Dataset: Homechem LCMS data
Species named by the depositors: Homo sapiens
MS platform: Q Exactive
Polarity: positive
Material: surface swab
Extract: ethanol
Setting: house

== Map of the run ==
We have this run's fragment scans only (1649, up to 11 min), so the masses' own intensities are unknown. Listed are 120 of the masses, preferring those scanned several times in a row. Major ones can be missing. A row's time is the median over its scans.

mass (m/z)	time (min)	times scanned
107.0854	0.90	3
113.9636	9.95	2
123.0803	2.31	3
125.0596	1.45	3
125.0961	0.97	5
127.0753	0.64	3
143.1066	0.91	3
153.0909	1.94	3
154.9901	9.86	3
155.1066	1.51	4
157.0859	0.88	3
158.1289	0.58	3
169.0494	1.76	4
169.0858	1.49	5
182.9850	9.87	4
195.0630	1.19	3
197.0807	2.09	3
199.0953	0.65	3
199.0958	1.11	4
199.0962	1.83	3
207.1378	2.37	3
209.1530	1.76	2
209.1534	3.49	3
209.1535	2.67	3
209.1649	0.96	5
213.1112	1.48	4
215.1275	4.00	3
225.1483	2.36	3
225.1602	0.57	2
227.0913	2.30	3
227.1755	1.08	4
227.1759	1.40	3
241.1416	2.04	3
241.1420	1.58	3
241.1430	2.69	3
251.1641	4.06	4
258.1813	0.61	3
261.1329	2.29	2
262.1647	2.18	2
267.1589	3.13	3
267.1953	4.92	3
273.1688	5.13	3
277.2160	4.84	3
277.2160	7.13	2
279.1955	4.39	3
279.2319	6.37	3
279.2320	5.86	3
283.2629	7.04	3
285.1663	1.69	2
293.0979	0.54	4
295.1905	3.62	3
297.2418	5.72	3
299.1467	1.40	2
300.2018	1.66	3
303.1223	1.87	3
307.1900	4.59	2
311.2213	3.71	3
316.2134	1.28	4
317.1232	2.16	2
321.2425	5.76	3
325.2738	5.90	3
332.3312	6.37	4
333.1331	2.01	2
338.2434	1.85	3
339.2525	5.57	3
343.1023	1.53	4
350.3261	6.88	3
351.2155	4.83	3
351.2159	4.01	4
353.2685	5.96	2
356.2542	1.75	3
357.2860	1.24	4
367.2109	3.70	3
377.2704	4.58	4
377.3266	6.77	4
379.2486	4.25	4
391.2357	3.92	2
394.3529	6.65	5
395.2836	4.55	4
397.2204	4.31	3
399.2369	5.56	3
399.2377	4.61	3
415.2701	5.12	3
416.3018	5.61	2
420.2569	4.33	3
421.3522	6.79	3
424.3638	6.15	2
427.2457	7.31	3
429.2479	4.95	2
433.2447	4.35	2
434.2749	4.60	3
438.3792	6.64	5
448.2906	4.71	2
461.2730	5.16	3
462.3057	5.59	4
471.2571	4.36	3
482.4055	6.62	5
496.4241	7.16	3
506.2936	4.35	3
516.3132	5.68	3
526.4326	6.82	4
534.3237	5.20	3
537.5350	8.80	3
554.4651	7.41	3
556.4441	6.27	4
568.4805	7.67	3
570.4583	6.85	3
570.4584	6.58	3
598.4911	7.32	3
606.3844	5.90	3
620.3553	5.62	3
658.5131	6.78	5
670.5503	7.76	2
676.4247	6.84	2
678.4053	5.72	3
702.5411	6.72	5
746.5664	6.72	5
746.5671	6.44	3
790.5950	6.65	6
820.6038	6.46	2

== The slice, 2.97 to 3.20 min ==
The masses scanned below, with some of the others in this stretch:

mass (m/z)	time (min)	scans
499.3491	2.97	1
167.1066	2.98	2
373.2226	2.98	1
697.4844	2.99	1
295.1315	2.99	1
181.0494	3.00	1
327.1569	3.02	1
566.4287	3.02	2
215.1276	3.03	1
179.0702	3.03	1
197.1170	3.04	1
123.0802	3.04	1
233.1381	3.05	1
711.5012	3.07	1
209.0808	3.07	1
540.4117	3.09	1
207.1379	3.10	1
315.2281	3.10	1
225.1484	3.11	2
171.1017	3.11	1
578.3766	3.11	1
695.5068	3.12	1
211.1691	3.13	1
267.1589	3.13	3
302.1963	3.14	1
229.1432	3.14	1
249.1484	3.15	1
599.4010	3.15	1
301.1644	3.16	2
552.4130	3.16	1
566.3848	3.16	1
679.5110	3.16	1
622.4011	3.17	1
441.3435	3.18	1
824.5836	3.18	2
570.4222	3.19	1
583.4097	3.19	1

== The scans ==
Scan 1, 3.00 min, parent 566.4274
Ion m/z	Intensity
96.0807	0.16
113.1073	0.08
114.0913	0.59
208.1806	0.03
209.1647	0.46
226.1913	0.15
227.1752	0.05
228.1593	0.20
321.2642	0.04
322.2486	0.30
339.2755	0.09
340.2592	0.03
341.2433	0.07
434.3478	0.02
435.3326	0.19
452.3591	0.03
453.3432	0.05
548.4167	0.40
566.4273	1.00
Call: Tentatively O=C1CCCCCNC(=O)CCCCCNC(=O)CCCCCNC(=O)CCCCCNC(=O)CCCCCN1 (C30H55N5O5, [M+H]+). (p = 0.58).
Ranked candidates for C30H55N5O5 [M+H]+: O=C1CCCCCNC(=O)CCCCCNC(=O)CCCCCNC(=O)CCCCCNC(=O)CCCCCN1, p=0.58; other, p=0.42
Annotated peaks: 96.0807 = C6H10N+; 113.1073 = C6H13N2+; 114.0913 = C6H12NO+; 208.1806 = C12H22N3+; 209.1647 = C12H21N2O+; 226.1913 = C12H24N3O+; 227.1752 = C12H23N2O2+; 228.1593 = C12H22NO3+; 322.2486 = C18H32N3O2+; 339.2755 = C18H35N4O2+; 340.2592 = C18H34N3O3+; 341.2433 = C18H33N2O4+; 434.3478 = C24H44N5O2+; 435.3326 = C24H43N4O3+; 452.3591 = C24H46N5O3+; 453.3432 = C24H45N4O4+; 548.4167 = C30H54N5O4+ (H2O lost); 566.4273 = C30H56N5O5+ precursor

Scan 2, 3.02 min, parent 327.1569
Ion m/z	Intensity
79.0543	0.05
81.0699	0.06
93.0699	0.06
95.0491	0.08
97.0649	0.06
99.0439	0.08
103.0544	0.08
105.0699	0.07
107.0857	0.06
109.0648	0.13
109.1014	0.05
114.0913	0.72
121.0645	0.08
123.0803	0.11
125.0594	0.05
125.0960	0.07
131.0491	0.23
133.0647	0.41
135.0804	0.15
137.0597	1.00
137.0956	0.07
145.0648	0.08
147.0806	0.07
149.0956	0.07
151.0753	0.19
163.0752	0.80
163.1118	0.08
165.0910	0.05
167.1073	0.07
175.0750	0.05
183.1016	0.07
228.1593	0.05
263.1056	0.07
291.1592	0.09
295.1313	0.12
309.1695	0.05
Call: The ion is C20H23O4+. (p = 1.00).
Annotated peaks: 79.0543 = C6H7+; 81.0699 = C6H9+; 93.0699 = C7H9+; 95.0491 = C6H7O+; 97.0649 = C6H9O+; 99.0439 = C5H7O2+; 103.0544 = C8H7+; 105.0699 = C8H9+; 107.0857 = C8H11+; 109.0648 = C7H9O+; 109.1014 = C8H13+; 121.0645 = C8H9O+; 123.0803 = C8H11O+; 125.0594 = C7H9O2+; 131.0491 = C9H7O+; 133.0647 = C9H9O+; 135.0804 = C9H11O+; 137.0597 = C8H9O2+; 137.0956 = C9H13O+; 145.0648 = C10H9O+; 147.0806 = C10H11O+; 149.0956 = C10H13O+; 151.0753 = C9H11O2+; 163.0752 = C10H11O2+; 163.1118 = C11H15O+; 165.0910 = C10H13O2+; 167.1073 = C10H15O2+; 175.0750 = C11H11O2+; 183.1016 = C10H15O3+; 263.1056 = C18H15O2+

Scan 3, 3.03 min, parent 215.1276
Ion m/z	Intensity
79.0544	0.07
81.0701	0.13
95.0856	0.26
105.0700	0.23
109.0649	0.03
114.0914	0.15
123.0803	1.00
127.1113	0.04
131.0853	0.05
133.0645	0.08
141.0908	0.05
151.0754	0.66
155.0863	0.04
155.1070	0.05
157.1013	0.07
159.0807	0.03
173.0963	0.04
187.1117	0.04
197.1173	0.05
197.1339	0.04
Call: The ion is C11H19O4+. (p = 1.00).
Annotated peaks: 79.0544 = C6H7+; 81.0701 = C6H9+; 95.0856 = C7H11+; 105.0700 = C8H9+; 123.0803 = C8H11O+ (C3H8O3 lost); 131.0853 = C10H11+; 133.0645 = C9H9O+; 141.0908 = C8H13O2+ (C3H6O2 lost); 151.0754 = C9H11O2+; 155.1070 = C9H15O2+ (C2H4O2 lost); 197.1173 = C11H17O3+ (H2O lost)

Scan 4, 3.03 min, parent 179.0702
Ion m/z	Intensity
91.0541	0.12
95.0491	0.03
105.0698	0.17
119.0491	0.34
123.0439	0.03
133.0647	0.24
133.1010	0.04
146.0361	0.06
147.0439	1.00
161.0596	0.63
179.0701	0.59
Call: Level 2: Coniferyl aldehyde | C10H10O3 | [M+H]+ | COc1cc(C=CC=O)ccc1O Stereochemistry is not determined.
Annotated peaks: 91.0541 = C7H7+ benzyl/tropylium; 95.0491 = C6H7O+ (C4H4O2 lost); 105.0698 = C8H9+ (C2H2O3 lost); 119.0491 = C8H7O+ (C2H4O2 lost); 123.0439 = C7H7O2+ (C3H4O lost); 133.0647 = C9H9O+ (CH2O2 lost); 147.0439 = C9H7O2+ coumaroyl acylium; 161.0596 = C10H9O2+ (H2O lost); 179.0701 = C10H11O3+ precursor

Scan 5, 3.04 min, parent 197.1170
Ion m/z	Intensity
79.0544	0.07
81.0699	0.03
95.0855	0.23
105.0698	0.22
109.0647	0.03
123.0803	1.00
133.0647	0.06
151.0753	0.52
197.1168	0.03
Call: The ion is C11H17O3+. (p = 1.00).
Annotated peaks: 79.0544 = C6H7+; 95.0855 = C7H11+; 105.0698 = C8H9+ (C3H8O3 lost); 123.0803 = C8H11O+ (C3H6O2 lost); 133.0647 = C9H9O+; 151.0753 = C9H11O2+ (C2H6O lost); 197.1168 = C11H17O3+ precursor

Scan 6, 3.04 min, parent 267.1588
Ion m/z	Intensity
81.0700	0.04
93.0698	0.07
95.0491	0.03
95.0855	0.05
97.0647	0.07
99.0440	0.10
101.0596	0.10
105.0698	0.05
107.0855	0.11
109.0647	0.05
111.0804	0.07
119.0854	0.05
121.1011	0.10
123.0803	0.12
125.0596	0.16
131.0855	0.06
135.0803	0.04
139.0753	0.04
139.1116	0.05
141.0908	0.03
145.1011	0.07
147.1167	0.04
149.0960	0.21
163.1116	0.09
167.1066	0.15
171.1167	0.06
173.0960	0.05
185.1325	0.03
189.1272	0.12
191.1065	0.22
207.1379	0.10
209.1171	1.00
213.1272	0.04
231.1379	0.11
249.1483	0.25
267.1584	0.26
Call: The ion is C15H23O4+. (p = 1.00).
Annotated peaks: 81.0700 = C6H9+; 93.0698 = C7H9+; 95.0855 = C7H11+; 97.0647 = C6H9O+; 99.0440 = C5H7O2+; 101.0596 = C5H9O2+; 105.0698 = C8H9+; 107.0855 = C8H11+; 109.0647 = C7H9O+; 111.0804 = C7H11O+; 119.0854 = C9H11+; 121.1011 = C9H13+; 123.0803 = C8H11O+; 125.0596 = C7H9O2+; 131.0855 = C10H11+; 135.0803 = C9H11O+; 139.1116 = C9H15O+; 145.1011 = C11H13+; 147.1167 = C11H15+; 149.0960 = C10H13O+; 163.1116 = C11H15O+; 167.1066 = C10H15O2+; 171.1167 = C13H15+; 173.0960 = C12H13O+; 189.1272 = C13H17O+ (C2H6O3 lost); 191.1065 = C12H15O2+ (C3H8O2 lost); 207.1379 = C13H19O2+ (C2H4O2 lost); 209.1171 = C12H17O3+ (C3H6O lost); 213.1272 = C15H17O+ (3 H2O lost); 231.1379 = C15H19O2+ (2 H2O lost); 249.1483 = C15H21O3+ (H2O lost); 267.1584 = C15H23O4+ precursor

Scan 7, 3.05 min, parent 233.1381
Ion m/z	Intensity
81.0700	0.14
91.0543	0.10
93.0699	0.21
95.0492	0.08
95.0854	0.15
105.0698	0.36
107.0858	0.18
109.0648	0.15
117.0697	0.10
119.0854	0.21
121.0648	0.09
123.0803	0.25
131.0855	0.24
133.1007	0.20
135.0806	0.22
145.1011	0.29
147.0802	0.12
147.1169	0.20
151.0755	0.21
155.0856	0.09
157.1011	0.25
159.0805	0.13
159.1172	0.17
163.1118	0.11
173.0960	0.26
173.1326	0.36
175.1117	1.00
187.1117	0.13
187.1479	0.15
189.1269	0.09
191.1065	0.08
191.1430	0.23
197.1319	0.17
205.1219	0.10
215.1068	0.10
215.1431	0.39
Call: The ion is C11H21O5+. Another ion of the same compound would help confirm this.

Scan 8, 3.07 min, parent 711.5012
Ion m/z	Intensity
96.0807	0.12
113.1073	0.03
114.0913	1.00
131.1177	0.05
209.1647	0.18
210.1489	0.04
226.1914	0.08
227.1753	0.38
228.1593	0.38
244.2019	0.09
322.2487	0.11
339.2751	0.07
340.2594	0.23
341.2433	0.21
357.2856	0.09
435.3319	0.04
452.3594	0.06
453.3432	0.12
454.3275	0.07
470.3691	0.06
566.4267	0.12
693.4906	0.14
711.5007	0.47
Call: Ion formula probably C36H67N6O8+. (p = 0.60).
Ranked candidates for C36H66N6O8 [M+H]+: NC(=O)CCCCCNC(=O)CCCCCNC(=O)CCCCCNC(=O)CCCCCNC(=O)CCCCCNC(=O)CCCCC(=O)O (in silico), p=0.10; other, p=0.90
Annotated peaks: 96.0807 = C6H10N+; 114.0913 = C6H12NO+; 131.1177 = C6H15N2O+; 209.1647 = C12H21N2O+; 226.1914 = C12H24N3O+; 227.1753 = C12H23N2O2+; 228.1593 = C12H22NO3+; 244.2019 = C12H26N3O2+; 322.2487 = C18H32N3O2+; 339.2751 = C18H35N4O2+; 340.2594 = C18H34N3O3+; 357.2856 = C18H37N4O3+; 454.3275 = C24H44N3O5+; 470.3691 = C24H48N5O4+; 566.4267 = C30H56N5O5+; 693.4906 = C36H65N6O7+ (H2O lost); 711.5007 = C36H67N6O8+ precursor

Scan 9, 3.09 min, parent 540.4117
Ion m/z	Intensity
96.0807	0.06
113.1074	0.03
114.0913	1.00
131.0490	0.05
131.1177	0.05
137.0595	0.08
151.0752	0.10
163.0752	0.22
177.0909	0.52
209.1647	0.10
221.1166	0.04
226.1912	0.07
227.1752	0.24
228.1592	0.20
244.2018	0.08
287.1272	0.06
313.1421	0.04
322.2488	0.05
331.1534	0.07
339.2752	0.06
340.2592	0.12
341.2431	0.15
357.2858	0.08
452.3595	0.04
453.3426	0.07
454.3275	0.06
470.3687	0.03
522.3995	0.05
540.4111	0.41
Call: Ion C28H54N5O5+, likely [M+H]+ of C28H53N5O5; structure open. (p = 0.78).
Annotated peaks: 96.0807 = C6H10N+; 114.0913 = C6H12NO+; 131.0490 = C9H7O+; 131.1177 = C6H15N2O+; 137.0595 = C8H9O2+; 151.0752 = C9H11O2+; 163.0752 = C10H11O2+; 177.0909 = C11H13O2+; 209.1647 = C12H21N2O+; 226.1912 = C12H24N3O+; 227.1752 = C12H23N2O2+; 228.1592 = C12H22NO3+; 244.2018 = C12H26N3O2+; 287.1272 = C17H19O4+; 322.2488 = C18H32N3O2+; 339.2752 = C18H35N4O2+; 340.2592 = C18H34N3O3+; 341.2431 = C18H33N2O4+; 357.2858 = C18H37N4O3+; 452.3595 = C24H46N5O3+ (C4H8O2 lost); 453.3426 = C24H45N4O4+ (C4H9NO lost); 454.3275 = C24H44N3O5+ (C4H10N2 lost); 522.3995 = C28H52N5O4+ (H2O lost); 540.4111 = C28H54N5O5+ precursor

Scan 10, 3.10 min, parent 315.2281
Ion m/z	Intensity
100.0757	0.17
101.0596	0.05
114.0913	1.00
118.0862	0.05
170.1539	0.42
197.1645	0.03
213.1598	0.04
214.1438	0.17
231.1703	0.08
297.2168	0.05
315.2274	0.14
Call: Ion C16H31N2O4+, likely [M+H]+ of C16H30N2O4; structure open. (p = 0.95). Likely class: Fatty Acyls.
Annotated peaks: 100.0757 = C5H10NO+; 101.0596 = C5H9O2+; 114.0913 = C6H12NO+; 118.0862 = C5H12NO2+; 170.1539 = C10H20NO+; 213.1598 = C11H21N2O2+; 214.1438 = C11H20NO3+; 231.1703 = C11H23N2O3+ (C5H8O lost); 297.2168 = C16H29N2O3+ (H2O lost); 315.2274 = C16H31N2O4+ precursor

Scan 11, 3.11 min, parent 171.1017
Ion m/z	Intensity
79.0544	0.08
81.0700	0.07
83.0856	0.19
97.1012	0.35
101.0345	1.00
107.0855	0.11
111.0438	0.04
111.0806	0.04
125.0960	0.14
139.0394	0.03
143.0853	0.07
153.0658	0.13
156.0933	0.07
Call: The ion is C9H15O3+.

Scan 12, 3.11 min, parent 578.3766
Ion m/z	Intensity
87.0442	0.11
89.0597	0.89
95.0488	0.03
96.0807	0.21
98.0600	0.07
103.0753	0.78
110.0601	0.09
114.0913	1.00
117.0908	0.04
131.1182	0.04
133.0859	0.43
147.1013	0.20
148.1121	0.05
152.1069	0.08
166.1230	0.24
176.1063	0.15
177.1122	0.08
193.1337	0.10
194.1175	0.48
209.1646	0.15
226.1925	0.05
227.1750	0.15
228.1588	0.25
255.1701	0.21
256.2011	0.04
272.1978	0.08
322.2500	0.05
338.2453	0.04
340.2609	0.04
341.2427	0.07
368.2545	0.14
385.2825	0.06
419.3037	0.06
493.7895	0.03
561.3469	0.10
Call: Ion formula probably C25H56NO13+. This scan alone may not settle the call. (p = 0.62).
Annotated peaks: 87.0442 = C4H7O2+; 89.0597 = C4H9O2+; 103.0753 = C5H11O2+; 133.0859 = C6H13O3+; 147.1013 = C7H15O3+; 152.1069 = C9H14NO+; 166.1230 = C10H16NO+; 176.1063 = C11H14NO+; 177.1122 = C8H17O4+; 194.1175 = C11H16NO2+; 228.1588 = C12H22NO3+; 561.3469 = C25H53O13+ (NH3 lost)

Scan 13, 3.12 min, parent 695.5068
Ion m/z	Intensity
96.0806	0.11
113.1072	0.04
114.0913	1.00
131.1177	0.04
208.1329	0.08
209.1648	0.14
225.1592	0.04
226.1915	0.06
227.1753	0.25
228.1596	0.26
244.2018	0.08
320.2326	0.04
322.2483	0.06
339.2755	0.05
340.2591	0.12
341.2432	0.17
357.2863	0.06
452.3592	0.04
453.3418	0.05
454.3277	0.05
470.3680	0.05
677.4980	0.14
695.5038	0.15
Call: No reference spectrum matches. Formula: undetermined. Mass differences fit H2O to 677.4980. Fragments with one fitting formula: 114.0913 C6H12NO+, 96.0806 C6H10N+.

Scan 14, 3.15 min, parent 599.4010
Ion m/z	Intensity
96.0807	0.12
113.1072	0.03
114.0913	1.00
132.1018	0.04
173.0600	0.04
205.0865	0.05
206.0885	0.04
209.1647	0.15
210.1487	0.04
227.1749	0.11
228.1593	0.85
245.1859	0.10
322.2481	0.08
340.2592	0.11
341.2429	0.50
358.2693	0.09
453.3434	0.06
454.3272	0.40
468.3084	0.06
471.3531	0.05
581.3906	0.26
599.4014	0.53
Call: Tentatively O=C(O)CCCCCNC(=O)CCCCCNC(=O)CCCCCNC(=O)CCCCCNC(=O)CCCCC(=O)O (C30H54N4O8, [M+H]+). (p = 0.52). Likely class: Fatty Acyls.
Ranked candidates for C30H54N4O8 [M+H]+: O=C(O)CCCCCNC(=O)CCCCCNC(=O)CCCCCNC(=O)CCCCCNC(=O)CCCCC(=O)O, p=0.52; other, p=0.48
Annotated peaks: 96.0807 = C6H10N+; 114.0913 = C6H12NO+; 132.1018 = C6H14NO2+; 205.0865 = C12H13O3+; 209.1647 = C12H21N2O+; 227.1749 = C12H23N2O2+; 228.1593 = C12H22NO3+; 245.1859 = C12H25N2O3+; 322.2481 = C18H32N3O2+; 340.2592 = C18H34N3O3+; 341.2429 = C18H33N2O4+; 358.2693 = C18H36N3O4+; 453.3434 = C24H45N4O4+; 454.3272 = C24H44N3O5+; 471.3531 = C24H47N4O5+; 581.3906 = C30H53N4O7+ (H2O lost); 599.4014 = C30H55N4O8+ precursor

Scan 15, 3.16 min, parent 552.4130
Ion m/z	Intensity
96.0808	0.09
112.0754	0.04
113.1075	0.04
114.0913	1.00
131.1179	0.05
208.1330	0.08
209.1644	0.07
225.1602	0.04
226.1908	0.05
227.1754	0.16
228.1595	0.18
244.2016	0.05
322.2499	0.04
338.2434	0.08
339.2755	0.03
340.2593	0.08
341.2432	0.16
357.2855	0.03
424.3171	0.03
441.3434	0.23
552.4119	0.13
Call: Ion formula probably C29H54N5O5+. Another ion of the same compound would help confirm this. (p = 0.90).
Annotated peaks: 96.0808 = C6H10N+; 114.0913 = C6H12NO+; 131.1179 = C6H15N2O+; 208.1330 = C12H18NO2+; 209.1644 = C12H21N2O+; 225.1602 = C12H21N2O2+; 226.1908 = C12H24N3O+; 227.1754 = C12H23N2O2+; 228.1595 = C12H22NO3+; 244.2016 = C12H26N3O2+; 338.2434 = C18H32N3O3+; 340.2593 = C18H34N3O3+; 341.2432 = C18H33N2O4+; 441.3434 = C23H45N4O4+; 552.4119 = C29H54N5O5+ precursor

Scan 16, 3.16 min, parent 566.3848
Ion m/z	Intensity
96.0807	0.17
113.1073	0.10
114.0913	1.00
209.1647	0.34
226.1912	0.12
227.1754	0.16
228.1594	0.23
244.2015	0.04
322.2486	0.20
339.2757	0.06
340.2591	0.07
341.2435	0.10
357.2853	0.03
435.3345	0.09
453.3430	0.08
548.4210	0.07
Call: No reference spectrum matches. Formula: undetermined. Fragments with one fitting formula: 114.0913 C6H12NO+, 113.1073 C6H13N2+, 96.0807 C6H10N+.

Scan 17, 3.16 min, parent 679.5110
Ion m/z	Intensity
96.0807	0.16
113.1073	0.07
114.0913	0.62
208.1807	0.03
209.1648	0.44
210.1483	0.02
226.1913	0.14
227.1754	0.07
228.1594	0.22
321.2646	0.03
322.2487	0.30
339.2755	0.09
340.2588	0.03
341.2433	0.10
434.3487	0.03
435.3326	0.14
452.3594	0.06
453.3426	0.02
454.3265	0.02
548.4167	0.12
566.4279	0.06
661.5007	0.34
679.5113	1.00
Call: Ion formula probably C36H67N6O6+. This scan alone may not settle the call. (p = 0.56).
Annotated peaks: 96.0807 = C6H10N+; 113.1073 = C6H13N2+; 114.0913 = C6H12NO+; 208.1807 = C12H22N3+; 209.1648 = C12H21N2O+; 226.1913 = C12H24N3O+; 227.1754 = C12H23N2O2+; 228.1594 = C12H22NO3+; 322.2487 = C18H32N3O2+; 339.2755 = C18H35N4O2+; 340.2588 = C18H34N3O3+; 435.3326 = C24H43N4O3+; 452.3594 = C24H46N5O3+; 548.4167 = C30H54N5O4+; 566.4279 = C30H56N5O5+; 661.5007 = C36H65N6O5+ (H2O lost); 679.5113 = C36H67N6O6+ precursor

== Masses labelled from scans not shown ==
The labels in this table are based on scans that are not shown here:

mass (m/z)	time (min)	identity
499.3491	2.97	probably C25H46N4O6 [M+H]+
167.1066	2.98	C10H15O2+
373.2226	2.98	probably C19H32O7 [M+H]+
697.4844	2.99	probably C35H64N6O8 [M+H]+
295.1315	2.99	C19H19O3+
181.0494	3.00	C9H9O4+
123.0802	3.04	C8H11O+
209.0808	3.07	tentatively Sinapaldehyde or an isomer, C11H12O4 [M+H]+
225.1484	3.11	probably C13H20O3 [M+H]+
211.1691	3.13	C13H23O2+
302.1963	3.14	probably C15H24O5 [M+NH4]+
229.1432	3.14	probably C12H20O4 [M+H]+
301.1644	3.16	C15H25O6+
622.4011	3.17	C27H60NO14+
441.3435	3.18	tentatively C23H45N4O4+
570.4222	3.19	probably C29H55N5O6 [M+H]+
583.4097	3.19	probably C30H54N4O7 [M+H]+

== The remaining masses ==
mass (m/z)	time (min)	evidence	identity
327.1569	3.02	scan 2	C20H23O4+
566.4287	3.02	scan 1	tentatively O=C1CCCCCNC(=O)CCCCCNC(=O)CCCCCNC(=O)CCCCCNC(=O)CCCCCN1, C30H55N5O5 [M+H]+, usually a lab contaminant
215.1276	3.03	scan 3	C11H19O4+
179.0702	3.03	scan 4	putatively Coniferyl aldehyde, C10H10O3 [M+H]+
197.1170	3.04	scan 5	C11H17O3+
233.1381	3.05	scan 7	probably C11H21O5+
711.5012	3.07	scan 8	tentatively C36H67N6O8+
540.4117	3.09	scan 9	probably C28H53N5O5 [M+H]+
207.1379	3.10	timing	probably [M+H-H2O]+ of the molecule that gives 225.1484 (C13H20O3)
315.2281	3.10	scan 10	probably C16H30N2O4 [M+H]+
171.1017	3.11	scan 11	probably C9H15O3+
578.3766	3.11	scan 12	tentatively C25H56NO13+
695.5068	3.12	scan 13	unknown
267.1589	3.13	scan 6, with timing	probably [M+H-H2O]+ of the molecule that gives 302.1963 (C15H24O5)
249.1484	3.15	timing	probably [M+H-2H2O]+ of the molecule that gives 302.1963 (C15H24O5)
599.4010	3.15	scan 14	tentatively O=C(O)CCCCCNC(=O)CCCCCNC(=O)CCCCCNC(=O)CCCCCNC(=O)CCCCC(=O)O, C30H54N4O8 [M+H]+, usually a lab contaminant
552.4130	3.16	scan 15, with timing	probably [M+H-H2O]+ of the molecule that gives 570.4222 (C29H55N5O6)
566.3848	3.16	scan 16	unknown
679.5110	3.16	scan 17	tentatively C36H67N6O6+
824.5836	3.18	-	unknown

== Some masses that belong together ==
- At 3.11 min, 2 masses probably come from one molecule, C13H20O3: 225.1484 [M+H]+ and 207.1379 [M+H-H2O]+.
- At 3.14 min, 3 masses probably come from one molecule, C15H24O5: 302.1963 [M+NH4]+, 267.1589 [M+H-H2O]+ and 249.1484 [M+H-2H2O]+.
- At 3.19 min, 2 masses probably come from one molecule, C29H55N5O6: 570.4222 [M+H]+ and 552.4130 [M+H-H2O]+.